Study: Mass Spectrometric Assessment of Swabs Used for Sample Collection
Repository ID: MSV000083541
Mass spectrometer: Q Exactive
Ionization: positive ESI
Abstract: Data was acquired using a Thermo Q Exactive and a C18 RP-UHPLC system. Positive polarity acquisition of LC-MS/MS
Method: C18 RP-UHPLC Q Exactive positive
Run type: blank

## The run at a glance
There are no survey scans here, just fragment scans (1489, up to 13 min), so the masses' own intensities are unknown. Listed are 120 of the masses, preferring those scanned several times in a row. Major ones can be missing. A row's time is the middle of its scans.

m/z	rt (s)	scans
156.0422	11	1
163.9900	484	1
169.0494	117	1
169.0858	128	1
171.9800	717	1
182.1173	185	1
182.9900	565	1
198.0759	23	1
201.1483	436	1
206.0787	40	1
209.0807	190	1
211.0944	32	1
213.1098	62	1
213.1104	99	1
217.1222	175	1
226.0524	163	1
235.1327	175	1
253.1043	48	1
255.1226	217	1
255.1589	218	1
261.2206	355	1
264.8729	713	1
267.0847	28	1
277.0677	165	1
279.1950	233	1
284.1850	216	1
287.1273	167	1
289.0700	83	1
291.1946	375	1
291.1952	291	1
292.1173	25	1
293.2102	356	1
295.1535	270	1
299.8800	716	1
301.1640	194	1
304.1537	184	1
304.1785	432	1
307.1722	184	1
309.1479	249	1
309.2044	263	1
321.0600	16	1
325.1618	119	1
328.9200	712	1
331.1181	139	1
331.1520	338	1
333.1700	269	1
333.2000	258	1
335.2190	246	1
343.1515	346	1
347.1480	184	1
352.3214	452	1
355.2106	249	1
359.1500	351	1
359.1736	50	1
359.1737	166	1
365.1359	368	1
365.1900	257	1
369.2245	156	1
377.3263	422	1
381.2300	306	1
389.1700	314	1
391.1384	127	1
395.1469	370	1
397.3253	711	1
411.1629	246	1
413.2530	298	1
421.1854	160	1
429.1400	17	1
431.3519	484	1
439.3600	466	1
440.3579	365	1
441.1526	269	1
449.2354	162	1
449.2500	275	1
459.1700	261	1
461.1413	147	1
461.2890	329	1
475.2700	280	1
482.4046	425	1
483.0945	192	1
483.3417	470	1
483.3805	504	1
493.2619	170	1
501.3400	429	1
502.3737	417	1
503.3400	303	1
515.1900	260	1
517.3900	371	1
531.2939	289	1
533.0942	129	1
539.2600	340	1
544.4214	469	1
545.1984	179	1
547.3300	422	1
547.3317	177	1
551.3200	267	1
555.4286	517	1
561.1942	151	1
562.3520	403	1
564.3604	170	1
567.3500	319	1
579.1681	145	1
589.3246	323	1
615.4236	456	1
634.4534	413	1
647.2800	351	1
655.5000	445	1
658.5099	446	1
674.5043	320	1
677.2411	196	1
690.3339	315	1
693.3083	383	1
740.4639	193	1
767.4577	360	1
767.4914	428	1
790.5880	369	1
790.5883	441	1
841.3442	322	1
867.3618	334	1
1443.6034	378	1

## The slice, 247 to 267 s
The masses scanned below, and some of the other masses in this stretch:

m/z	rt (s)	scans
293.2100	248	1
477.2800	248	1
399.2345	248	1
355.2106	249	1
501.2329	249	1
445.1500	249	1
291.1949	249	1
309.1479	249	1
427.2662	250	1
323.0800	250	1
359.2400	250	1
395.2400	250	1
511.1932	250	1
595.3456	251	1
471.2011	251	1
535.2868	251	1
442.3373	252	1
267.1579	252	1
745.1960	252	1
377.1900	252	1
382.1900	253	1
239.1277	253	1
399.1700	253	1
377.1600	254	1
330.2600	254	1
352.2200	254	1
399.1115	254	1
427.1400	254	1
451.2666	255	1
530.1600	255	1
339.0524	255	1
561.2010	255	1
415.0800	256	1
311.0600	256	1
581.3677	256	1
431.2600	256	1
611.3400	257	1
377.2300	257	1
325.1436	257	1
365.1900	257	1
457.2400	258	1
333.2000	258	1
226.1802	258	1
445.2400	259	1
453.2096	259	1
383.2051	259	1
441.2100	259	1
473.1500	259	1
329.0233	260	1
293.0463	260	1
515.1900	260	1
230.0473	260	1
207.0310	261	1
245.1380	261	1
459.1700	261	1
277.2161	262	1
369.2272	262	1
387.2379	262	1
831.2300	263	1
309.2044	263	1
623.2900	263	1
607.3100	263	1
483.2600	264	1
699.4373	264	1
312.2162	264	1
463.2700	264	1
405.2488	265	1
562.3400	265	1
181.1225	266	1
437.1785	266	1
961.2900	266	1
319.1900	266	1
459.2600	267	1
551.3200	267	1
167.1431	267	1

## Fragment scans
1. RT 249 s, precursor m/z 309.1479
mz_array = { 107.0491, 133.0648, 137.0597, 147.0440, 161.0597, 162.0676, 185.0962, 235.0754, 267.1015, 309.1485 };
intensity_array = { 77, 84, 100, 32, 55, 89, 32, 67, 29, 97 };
Ion formula C20H21O3+; adduct and structure open.
Annotated peaks:
309.1485 precursor
267.1015 C17H15O3+ (C3H6 lost)
235.0754 C16H11O2+ (C4H10O lost)
185.0962 C13H13O+
162.0676 C10H10O2+•
161.0597 C10H9O2+
147.0440 C9H7O2+
137.0597 C8H9O2+
133.0648 C9H9O+
107.0491 C7H7O+

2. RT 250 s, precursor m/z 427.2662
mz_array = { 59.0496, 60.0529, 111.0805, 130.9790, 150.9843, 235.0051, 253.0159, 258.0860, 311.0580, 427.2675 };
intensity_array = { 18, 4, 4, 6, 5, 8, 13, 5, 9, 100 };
Small ions: 59.0496 C3H7O+.

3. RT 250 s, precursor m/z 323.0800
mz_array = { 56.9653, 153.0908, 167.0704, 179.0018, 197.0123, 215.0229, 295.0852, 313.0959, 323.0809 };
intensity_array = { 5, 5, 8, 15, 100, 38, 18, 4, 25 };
Reads as metal adduct ion.

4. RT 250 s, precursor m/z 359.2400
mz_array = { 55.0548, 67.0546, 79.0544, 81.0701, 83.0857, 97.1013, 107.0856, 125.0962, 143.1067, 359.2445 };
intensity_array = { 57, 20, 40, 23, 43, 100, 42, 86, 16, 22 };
Small ions: 125.0962 C8H13O+, 107.0856 C8H11+, 97.1013 C7H13+, 83.0857 C6H11+, 81.0701 C6H9+, 79.0544 C6H7+, 67.0546 C5H7+, 55.0548 C4H7+.

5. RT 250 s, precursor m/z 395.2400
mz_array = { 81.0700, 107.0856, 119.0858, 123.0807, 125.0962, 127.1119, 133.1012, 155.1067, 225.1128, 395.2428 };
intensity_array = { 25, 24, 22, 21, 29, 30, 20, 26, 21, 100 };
Tentative composition C22H35O6+.
Structure candidates for C22H34O6 [M+H]+, most likely first:
CC1(C)OC2(CCC(C)(C3CCC(C4(C)CCC(=O)O4)O3)O2)C2(C)CCC1O2, p=0.22
none of these, p=0.78
Annotated peaks:
395.2428 precursor
225.1128 C12H17O4+
155.1067 C9H15O2+
133.1012 C10H13+
127.1119 C8H15O+
125.0962 C8H13O+
123.0807 C8H11O+
119.0858 C9H11+
107.0856 C8H11+
81.0700 C6H9+

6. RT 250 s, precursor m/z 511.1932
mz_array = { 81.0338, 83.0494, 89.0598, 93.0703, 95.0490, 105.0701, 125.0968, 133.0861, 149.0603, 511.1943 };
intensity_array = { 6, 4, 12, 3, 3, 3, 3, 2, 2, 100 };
Tentative composition C26H32NaO9+.
Annotated peaks:
511.1943 precursor
149.0603 C9H9O2+
133.0861 C6H13O3+
125.0968 C8H13O+
105.0701 C8H9+
95.0490 C6H7O+
93.0703 C7H9+
89.0598 C4H9O2+
83.0494 C5H7O+
81.0338 C5H5O+

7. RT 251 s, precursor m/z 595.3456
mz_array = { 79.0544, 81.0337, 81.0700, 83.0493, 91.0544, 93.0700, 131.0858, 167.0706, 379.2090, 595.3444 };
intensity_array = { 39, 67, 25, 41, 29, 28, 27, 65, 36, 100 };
Small ions: 131.0858 C10H11+, 93.0700 C7H9+, 91.0544 C7H7+, 83.0493 C5H7O+, 81.0700 C6H9+, 81.0337 C5H5O+, 79.0544 C6H7+. Possible markers: 91.0544 (benzyl or tropylium). Candidate ion formulas, none certain: C32H51O10+ 0.40.

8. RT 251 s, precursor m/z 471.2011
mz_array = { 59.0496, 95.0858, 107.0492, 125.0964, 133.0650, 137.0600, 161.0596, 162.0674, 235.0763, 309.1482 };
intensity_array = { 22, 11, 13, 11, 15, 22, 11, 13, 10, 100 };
Tentative composition C26H31O8+.
Annotated peaks:
309.1482 C20H21O3+
235.0763 C16H11O2+
162.0674 C10H10O2+•
161.0596 C10H9O2+
137.0600 C8H9O2+
133.0650 C9H9O+
125.0964 C8H13O+
107.0492 C7H7O+
95.0858 C7H11+
59.0496 C3H7O+

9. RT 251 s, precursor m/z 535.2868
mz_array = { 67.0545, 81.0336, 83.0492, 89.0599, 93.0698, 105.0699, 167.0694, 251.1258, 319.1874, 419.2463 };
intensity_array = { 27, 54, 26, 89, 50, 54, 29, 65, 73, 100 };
Small ions: 105.0699 C8H9+, 93.0698 C7H9+, 89.0599 C4H9O2+, 83.0492 C5H7O+, 81.0336 C5H5O+, 67.0545 C5H7+. Possible markers: 89.0599 (polyethylene glycol unit).

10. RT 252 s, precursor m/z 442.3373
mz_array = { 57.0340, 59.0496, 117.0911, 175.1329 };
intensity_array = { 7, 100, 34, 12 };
[M+NH4]+ of C21H44O8, probably PPG (7), CC(O)COC(C)COC(C)COC(C)COC(C)COC(C)COC(C)CO.
Structure candidates for C21H44O8 [M+NH4]+, most likely first:
PPG (7), CC(O)COC(C)COC(C)COC(C)COC(C)COC(C)COC(C)CO, p=0.85
CC(O)COCC(C)OCC(C)OCC(C)OCC(C)OCC(C)OCC(C)O, p=0.03
none of these, p=0.12
Annotated peaks:
175.1329 C9H19O3+
117.0911 C6H13O2+
59.0496 C3H7O+
57.0340 C3H5O+

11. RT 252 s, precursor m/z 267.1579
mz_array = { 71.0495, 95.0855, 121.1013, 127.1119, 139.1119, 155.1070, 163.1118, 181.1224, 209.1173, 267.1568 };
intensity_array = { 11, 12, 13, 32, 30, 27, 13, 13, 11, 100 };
Losses from the precursor: C6H10O4 to 121.1013. Candidate ion formulas, none certain: C15H23O4+ 0.85. Assuming C15H23O4+: fragments: 209.1173 C12H17O3+, 181.1224 C11H17O2+, 163.1118 C11H15O+, 155.1070 C9H15O2+, 139.1119 C9H15O+, 127.1119 C8H15O+, 121.1013 C9H13+, 95.0855 C7H11+, 71.0495 C4H7O+. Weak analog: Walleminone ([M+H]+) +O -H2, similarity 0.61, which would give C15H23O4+.

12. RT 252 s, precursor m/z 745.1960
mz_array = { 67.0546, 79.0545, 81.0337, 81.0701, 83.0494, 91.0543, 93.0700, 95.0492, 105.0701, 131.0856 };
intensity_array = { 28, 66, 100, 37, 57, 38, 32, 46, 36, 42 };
Candidate ion formulas, none certain: C35H37O18+ 0.87. Top candidate: [M+H]+ of C35H36O18. Assuming C35H37O18+: assigned product ions: 131.0856 C10H11+, 105.0701 C8H9+, 95.0492 C6H7O+, 93.0700 C7H9+, 91.0543 C7H7+, 83.0494 C5H7O+, 81.0701 C6H9+, 81.0337 C5H5O+, 79.0545 C6H7+, 67.0546 C5H7+.

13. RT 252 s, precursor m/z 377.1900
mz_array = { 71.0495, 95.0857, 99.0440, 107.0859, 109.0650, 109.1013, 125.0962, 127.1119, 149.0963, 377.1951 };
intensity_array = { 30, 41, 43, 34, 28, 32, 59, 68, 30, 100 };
Small ions: 149.0963 C10H13O+, 127.1119 C8H15O+, 125.0962 C8H13O+, 109.1013 C8H13+, 109.0650 C7H9O+, 107.0859 C8H11+, 95.0857 C7H11+, 71.0495 C4H7O+. Candidate ion formulas, none certain: C16H29N2O8+ 0.08.

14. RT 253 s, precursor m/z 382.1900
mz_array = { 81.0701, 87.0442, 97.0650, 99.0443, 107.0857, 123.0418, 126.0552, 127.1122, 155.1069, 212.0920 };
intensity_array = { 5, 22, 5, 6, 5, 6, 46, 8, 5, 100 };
Small ions: 127.1122 C8H15O+, 126.0552 C6H8NO2+, 107.0857 C8H11+, 99.0443 C5H7O2+, 87.0442 C4H7O2+, 81.0701 C6H9+.

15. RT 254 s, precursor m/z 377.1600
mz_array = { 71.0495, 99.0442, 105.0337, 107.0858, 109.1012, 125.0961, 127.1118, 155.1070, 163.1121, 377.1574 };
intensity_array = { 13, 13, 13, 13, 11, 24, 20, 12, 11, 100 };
Candidate ion formulas, none certain: C20H25O7+ 0.64. Assuming C20H25O7+: fragments: 163.1121 C11H15O+, 155.1070 C9H15O2+, 127.1118 C8H15O+, 125.0961 C8H13O+, 109.1012 C8H13+, 107.0858 C8H11+, 105.0337 C7H5O+, 99.0442 C5H7O2+, 71.0495 C4H7O+.

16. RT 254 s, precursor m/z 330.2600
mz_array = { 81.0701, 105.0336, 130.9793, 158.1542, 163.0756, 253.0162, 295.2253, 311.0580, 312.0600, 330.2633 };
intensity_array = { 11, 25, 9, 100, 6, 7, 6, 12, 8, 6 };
Small ions: 81.0701 C6H9+.

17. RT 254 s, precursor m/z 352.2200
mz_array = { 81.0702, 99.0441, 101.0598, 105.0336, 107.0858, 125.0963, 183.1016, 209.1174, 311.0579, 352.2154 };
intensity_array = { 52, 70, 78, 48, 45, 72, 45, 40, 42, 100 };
Small ions: 125.0963 C8H13O+, 107.0858 C8H11+, 101.0598 C5H9O2+, 81.0702 C6H9+.

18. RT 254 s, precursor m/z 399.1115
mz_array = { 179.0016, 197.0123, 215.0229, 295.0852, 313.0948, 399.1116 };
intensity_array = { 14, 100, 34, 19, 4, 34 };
Candidate ion formulas, none certain: C19H19N4O4S+ 0.33; C18H23O8S+ 0.14.

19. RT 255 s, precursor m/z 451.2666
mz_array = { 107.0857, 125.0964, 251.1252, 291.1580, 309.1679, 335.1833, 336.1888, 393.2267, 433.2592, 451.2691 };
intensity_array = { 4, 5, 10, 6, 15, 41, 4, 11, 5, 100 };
Small ions: 125.0964 C8H13O+, 107.0857 C8H11+. Candidate ion formulas, none certain: C23H40NaO7+ 0.30.

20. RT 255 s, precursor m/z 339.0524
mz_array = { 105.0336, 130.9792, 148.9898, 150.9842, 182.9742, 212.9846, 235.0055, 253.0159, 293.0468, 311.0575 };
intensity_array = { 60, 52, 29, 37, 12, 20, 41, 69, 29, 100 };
Reads as iron adduct ion (FeC14H19O6+).

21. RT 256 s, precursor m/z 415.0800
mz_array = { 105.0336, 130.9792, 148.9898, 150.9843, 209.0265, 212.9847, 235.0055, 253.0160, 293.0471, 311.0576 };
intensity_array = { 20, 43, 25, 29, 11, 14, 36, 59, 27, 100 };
Reads as iron adduct ion (FeC17H26NO5Cl+).

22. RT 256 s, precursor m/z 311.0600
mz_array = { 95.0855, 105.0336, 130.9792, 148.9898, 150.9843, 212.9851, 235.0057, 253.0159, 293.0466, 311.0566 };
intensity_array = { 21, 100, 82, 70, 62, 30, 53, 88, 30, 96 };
Small ions: 95.0855 C7H11+.

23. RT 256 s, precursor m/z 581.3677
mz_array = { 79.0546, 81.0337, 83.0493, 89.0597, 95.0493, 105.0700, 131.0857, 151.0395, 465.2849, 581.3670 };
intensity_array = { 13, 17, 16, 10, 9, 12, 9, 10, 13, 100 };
Candidate ion formulas, none certain: C32H53O9+ 0.80. Assuming C32H53O9+: fragment formulas: 465.2849 C26H41O7+, 151.0395 C8H7O3+, 131.0857 C10H11+, 105.0700 C8H9+, 95.0493 C6H7O+, 83.0493 C5H7O+, 81.0337 C5H5O+, 79.0546 C6H7+.

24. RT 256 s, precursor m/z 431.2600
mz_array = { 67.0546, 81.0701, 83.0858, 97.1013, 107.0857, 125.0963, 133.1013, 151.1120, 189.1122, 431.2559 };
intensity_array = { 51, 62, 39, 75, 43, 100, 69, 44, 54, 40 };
Small ions: 151.1120 C10H15O+, 133.1013 C10H13+, 125.0963 C8H13O+, 107.0857 C8H11+, 97.1013 C7H13+, 83.0858 C6H11+, 81.0701 C6H9+, 67.0546 C5H7+.

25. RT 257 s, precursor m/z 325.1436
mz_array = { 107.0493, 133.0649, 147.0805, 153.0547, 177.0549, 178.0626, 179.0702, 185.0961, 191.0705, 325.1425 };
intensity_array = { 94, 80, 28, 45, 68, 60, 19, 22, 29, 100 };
Ion formula C20H21O4+; adduct and structure open.
Annotated peaks:
325.1425 precursor
191.0705 C11H11O3+
185.0961 C13H13O+
179.0702 C10H11O3+
178.0626 C10H10O3+•
177.0549 C10H9O3+
153.0547 C8H9O3+
147.0805 C10H11O+
133.0649 C9H9O+
107.0493 C7H7O+

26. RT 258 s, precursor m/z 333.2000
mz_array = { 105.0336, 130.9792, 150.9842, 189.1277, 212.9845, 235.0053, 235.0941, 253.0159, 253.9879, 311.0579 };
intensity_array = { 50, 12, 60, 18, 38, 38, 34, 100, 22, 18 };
No confident match or formula.

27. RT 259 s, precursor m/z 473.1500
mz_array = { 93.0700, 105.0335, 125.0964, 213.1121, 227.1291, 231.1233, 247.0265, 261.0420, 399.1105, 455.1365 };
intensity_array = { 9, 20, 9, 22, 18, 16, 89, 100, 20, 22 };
Best formula C20H18F2N8O4 as [M+H]+; not identified further.
Annotated peaks:
455.1365 C20H17F2N8O3+ (H2O lost)
231.1233 C12H15N4O+
125.0964 C8H13O+
105.0335 C7H5O+
93.0700 C7H9+

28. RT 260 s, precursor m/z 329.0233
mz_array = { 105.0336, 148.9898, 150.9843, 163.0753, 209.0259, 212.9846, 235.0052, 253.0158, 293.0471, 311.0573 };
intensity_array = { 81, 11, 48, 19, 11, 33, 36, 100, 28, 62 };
Losses from the precursor: HCl to 293.0471.

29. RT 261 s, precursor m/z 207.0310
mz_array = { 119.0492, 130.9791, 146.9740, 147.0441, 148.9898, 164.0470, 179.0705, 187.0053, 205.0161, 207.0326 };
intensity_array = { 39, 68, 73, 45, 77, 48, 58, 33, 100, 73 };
Reads as iron adduct ion (FeC6H15O4+).

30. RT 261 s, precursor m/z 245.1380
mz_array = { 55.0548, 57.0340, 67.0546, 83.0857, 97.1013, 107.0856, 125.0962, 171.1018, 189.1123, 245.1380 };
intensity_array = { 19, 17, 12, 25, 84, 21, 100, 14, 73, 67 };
Ion formula C12H21O5+; adduct and structure open.
Annotated peaks:
245.1380 precursor
189.1123 C9H17O4+ (C3H4O lost)
171.1018 C9H15O3+ (C3H6O2 lost)
125.0962 C8H13O+
107.0856 C8H11+
97.1013 C7H13+
83.0857 C6H11+
67.0546 C5H7+
57.0340 C3H5O+
55.0548 C4H7+

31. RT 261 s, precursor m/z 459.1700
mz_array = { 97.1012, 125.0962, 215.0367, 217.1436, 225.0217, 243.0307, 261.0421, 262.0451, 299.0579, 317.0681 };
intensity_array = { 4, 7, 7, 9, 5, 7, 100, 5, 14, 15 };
Formula only (level 4): C20H20F2N8O3, [M+H]+.
Annotated peaks:
317.0681 C12H8FN7O3+•
299.0579 C14H8FN4O3+
125.0962 C8H13O+
97.1012 C7H13+

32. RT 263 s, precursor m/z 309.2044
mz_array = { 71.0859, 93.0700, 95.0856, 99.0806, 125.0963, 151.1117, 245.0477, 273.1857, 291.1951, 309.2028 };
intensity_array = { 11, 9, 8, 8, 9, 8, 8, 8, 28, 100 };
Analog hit: FA 18:3;O | [M+H]+ | delta +13.9793 | +O -H2. Ion C18H29O4+, neutral C18H28O4. The scaffold is a hypothesis.
Annotated peaks:
309.2028 precursor
291.1951 C18H27O3+ (H2O lost)
273.1857 C18H25O2+ (2 H2O lost)
151.1117 C10H15O+
125.0963 C8H13O+
99.0806 C6H11O+
95.0856 C7H11+
93.0700 C7H9+
71.0859 C5H11+

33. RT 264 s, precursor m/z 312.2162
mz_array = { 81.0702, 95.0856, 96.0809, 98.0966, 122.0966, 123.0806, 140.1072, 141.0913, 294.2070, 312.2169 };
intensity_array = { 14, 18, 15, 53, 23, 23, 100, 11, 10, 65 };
Ion formula C17H30NO4+; adduct and structure open.
Annotated peaks:
312.2169 precursor
294.2070 C17H28NO3+ (H2O lost)
141.0913 C8H13O2+
140.1072 C8H14NO+
123.0806 C8H11O+
122.0966 C8H12N+
98.0966 C6H12N+
96.0809 C6H10N+
95.0856 C7H11+
81.0702 C6H9+

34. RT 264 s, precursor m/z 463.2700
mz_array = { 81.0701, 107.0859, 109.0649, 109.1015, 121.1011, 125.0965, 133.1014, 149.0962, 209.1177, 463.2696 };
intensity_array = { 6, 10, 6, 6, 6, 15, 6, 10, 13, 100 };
Candidate ion formulas, none certain: C26H39O7+ 0.51. Top candidate: [M+H]+ of C26H38O7. Assuming C26H39O7+: assigned ions: 209.1177 C12H17O3+, 149.0962 C10H13O+, 133.1014 C10H13+, 125.0965 C8H13O+, 121.1011 C9H13+, 109.1015 C8H13+, 109.0649 C7H9O+, 107.0859 C8H11+, 81.0701 C6H9+.

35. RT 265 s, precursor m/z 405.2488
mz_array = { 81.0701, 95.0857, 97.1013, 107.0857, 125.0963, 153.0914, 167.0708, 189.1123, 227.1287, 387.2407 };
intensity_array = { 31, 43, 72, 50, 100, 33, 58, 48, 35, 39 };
Tentative composition C20H37O8+.
Annotated peaks:
227.1287 C12H19O4+
189.1123 C9H17O4+
167.0708 C9H11O3+
153.0914 C9H13O2+
125.0963 C8H13O+
107.0857 C8H11+
97.1013 C7H13+
95.0857 C7H11+
81.0701 C6H9+

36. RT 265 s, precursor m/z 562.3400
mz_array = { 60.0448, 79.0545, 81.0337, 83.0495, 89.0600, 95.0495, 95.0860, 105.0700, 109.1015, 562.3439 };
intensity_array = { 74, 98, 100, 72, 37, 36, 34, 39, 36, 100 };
Candidate ion formulas, none certain: C28H52NO8S+ 0.76. Assuming C28H52NO8S+: fragment formulas: 109.1015 C8H13+, 105.0700 C8H9+, 95.0860 C7H11+, 95.0495 C6H7O+, 83.0495 C5H7O+, 81.0337 C5H5O+, 79.0545 C6H7+, 60.0448 C2H6NO+.

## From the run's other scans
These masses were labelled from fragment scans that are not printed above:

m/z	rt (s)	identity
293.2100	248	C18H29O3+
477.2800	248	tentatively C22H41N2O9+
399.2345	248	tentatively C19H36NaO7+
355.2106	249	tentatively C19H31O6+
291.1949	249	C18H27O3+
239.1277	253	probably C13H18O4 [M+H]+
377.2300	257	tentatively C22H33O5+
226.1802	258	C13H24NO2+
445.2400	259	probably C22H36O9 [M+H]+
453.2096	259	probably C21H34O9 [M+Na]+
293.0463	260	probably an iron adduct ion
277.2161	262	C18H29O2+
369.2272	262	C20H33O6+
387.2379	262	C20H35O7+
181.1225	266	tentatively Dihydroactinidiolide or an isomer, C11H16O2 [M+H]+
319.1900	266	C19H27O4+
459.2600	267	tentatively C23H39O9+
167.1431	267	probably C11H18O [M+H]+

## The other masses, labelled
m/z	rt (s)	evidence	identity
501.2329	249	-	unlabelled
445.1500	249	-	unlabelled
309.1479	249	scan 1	C20H21O3+
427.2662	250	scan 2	unlabelled
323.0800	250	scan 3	probably a metal adduct ion
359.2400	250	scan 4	unlabelled
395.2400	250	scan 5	tentatively C22H35O6+
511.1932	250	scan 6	tentatively C26H32NaO9+
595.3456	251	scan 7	unlabelled
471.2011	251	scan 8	tentatively C26H31O8+
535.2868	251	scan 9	unlabelled
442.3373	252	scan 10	likely PPG (7), C21H44O8 [M+NH4]+, usually a lab contaminant
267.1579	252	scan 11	unlabelled
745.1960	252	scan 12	unlabelled
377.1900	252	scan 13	unlabelled
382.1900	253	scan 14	unlabelled
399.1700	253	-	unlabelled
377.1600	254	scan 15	unlabelled
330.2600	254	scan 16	unlabelled
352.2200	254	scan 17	unlabelled
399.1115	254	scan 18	unlabelled
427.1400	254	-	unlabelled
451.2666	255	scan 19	unlabelled
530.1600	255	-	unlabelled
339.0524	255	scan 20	probably an iron adduct ion
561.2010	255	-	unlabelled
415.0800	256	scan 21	probably an iron adduct ion
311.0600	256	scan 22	unlabelled
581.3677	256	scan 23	unlabelled
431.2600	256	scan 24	unlabelled
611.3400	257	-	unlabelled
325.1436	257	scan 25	C20H21O4+
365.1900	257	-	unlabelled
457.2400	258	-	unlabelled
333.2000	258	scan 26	unlabelled
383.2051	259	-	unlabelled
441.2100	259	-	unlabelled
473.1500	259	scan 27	probably C20H18F2N8O4 [M+H]+
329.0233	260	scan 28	unlabelled
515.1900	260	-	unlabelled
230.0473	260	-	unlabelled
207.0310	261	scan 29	probably an iron adduct ion
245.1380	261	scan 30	C12H21O5+
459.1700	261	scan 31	probably C20H20F2N8O3 [M+H]+
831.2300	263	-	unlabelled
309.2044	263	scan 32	probably C18H28O4 [M+H]+
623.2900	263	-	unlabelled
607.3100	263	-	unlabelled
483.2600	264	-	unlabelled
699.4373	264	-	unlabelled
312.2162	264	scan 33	C17H30NO4+
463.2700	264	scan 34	unlabelled
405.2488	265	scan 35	tentatively C20H37O8+
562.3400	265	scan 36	unlabelled
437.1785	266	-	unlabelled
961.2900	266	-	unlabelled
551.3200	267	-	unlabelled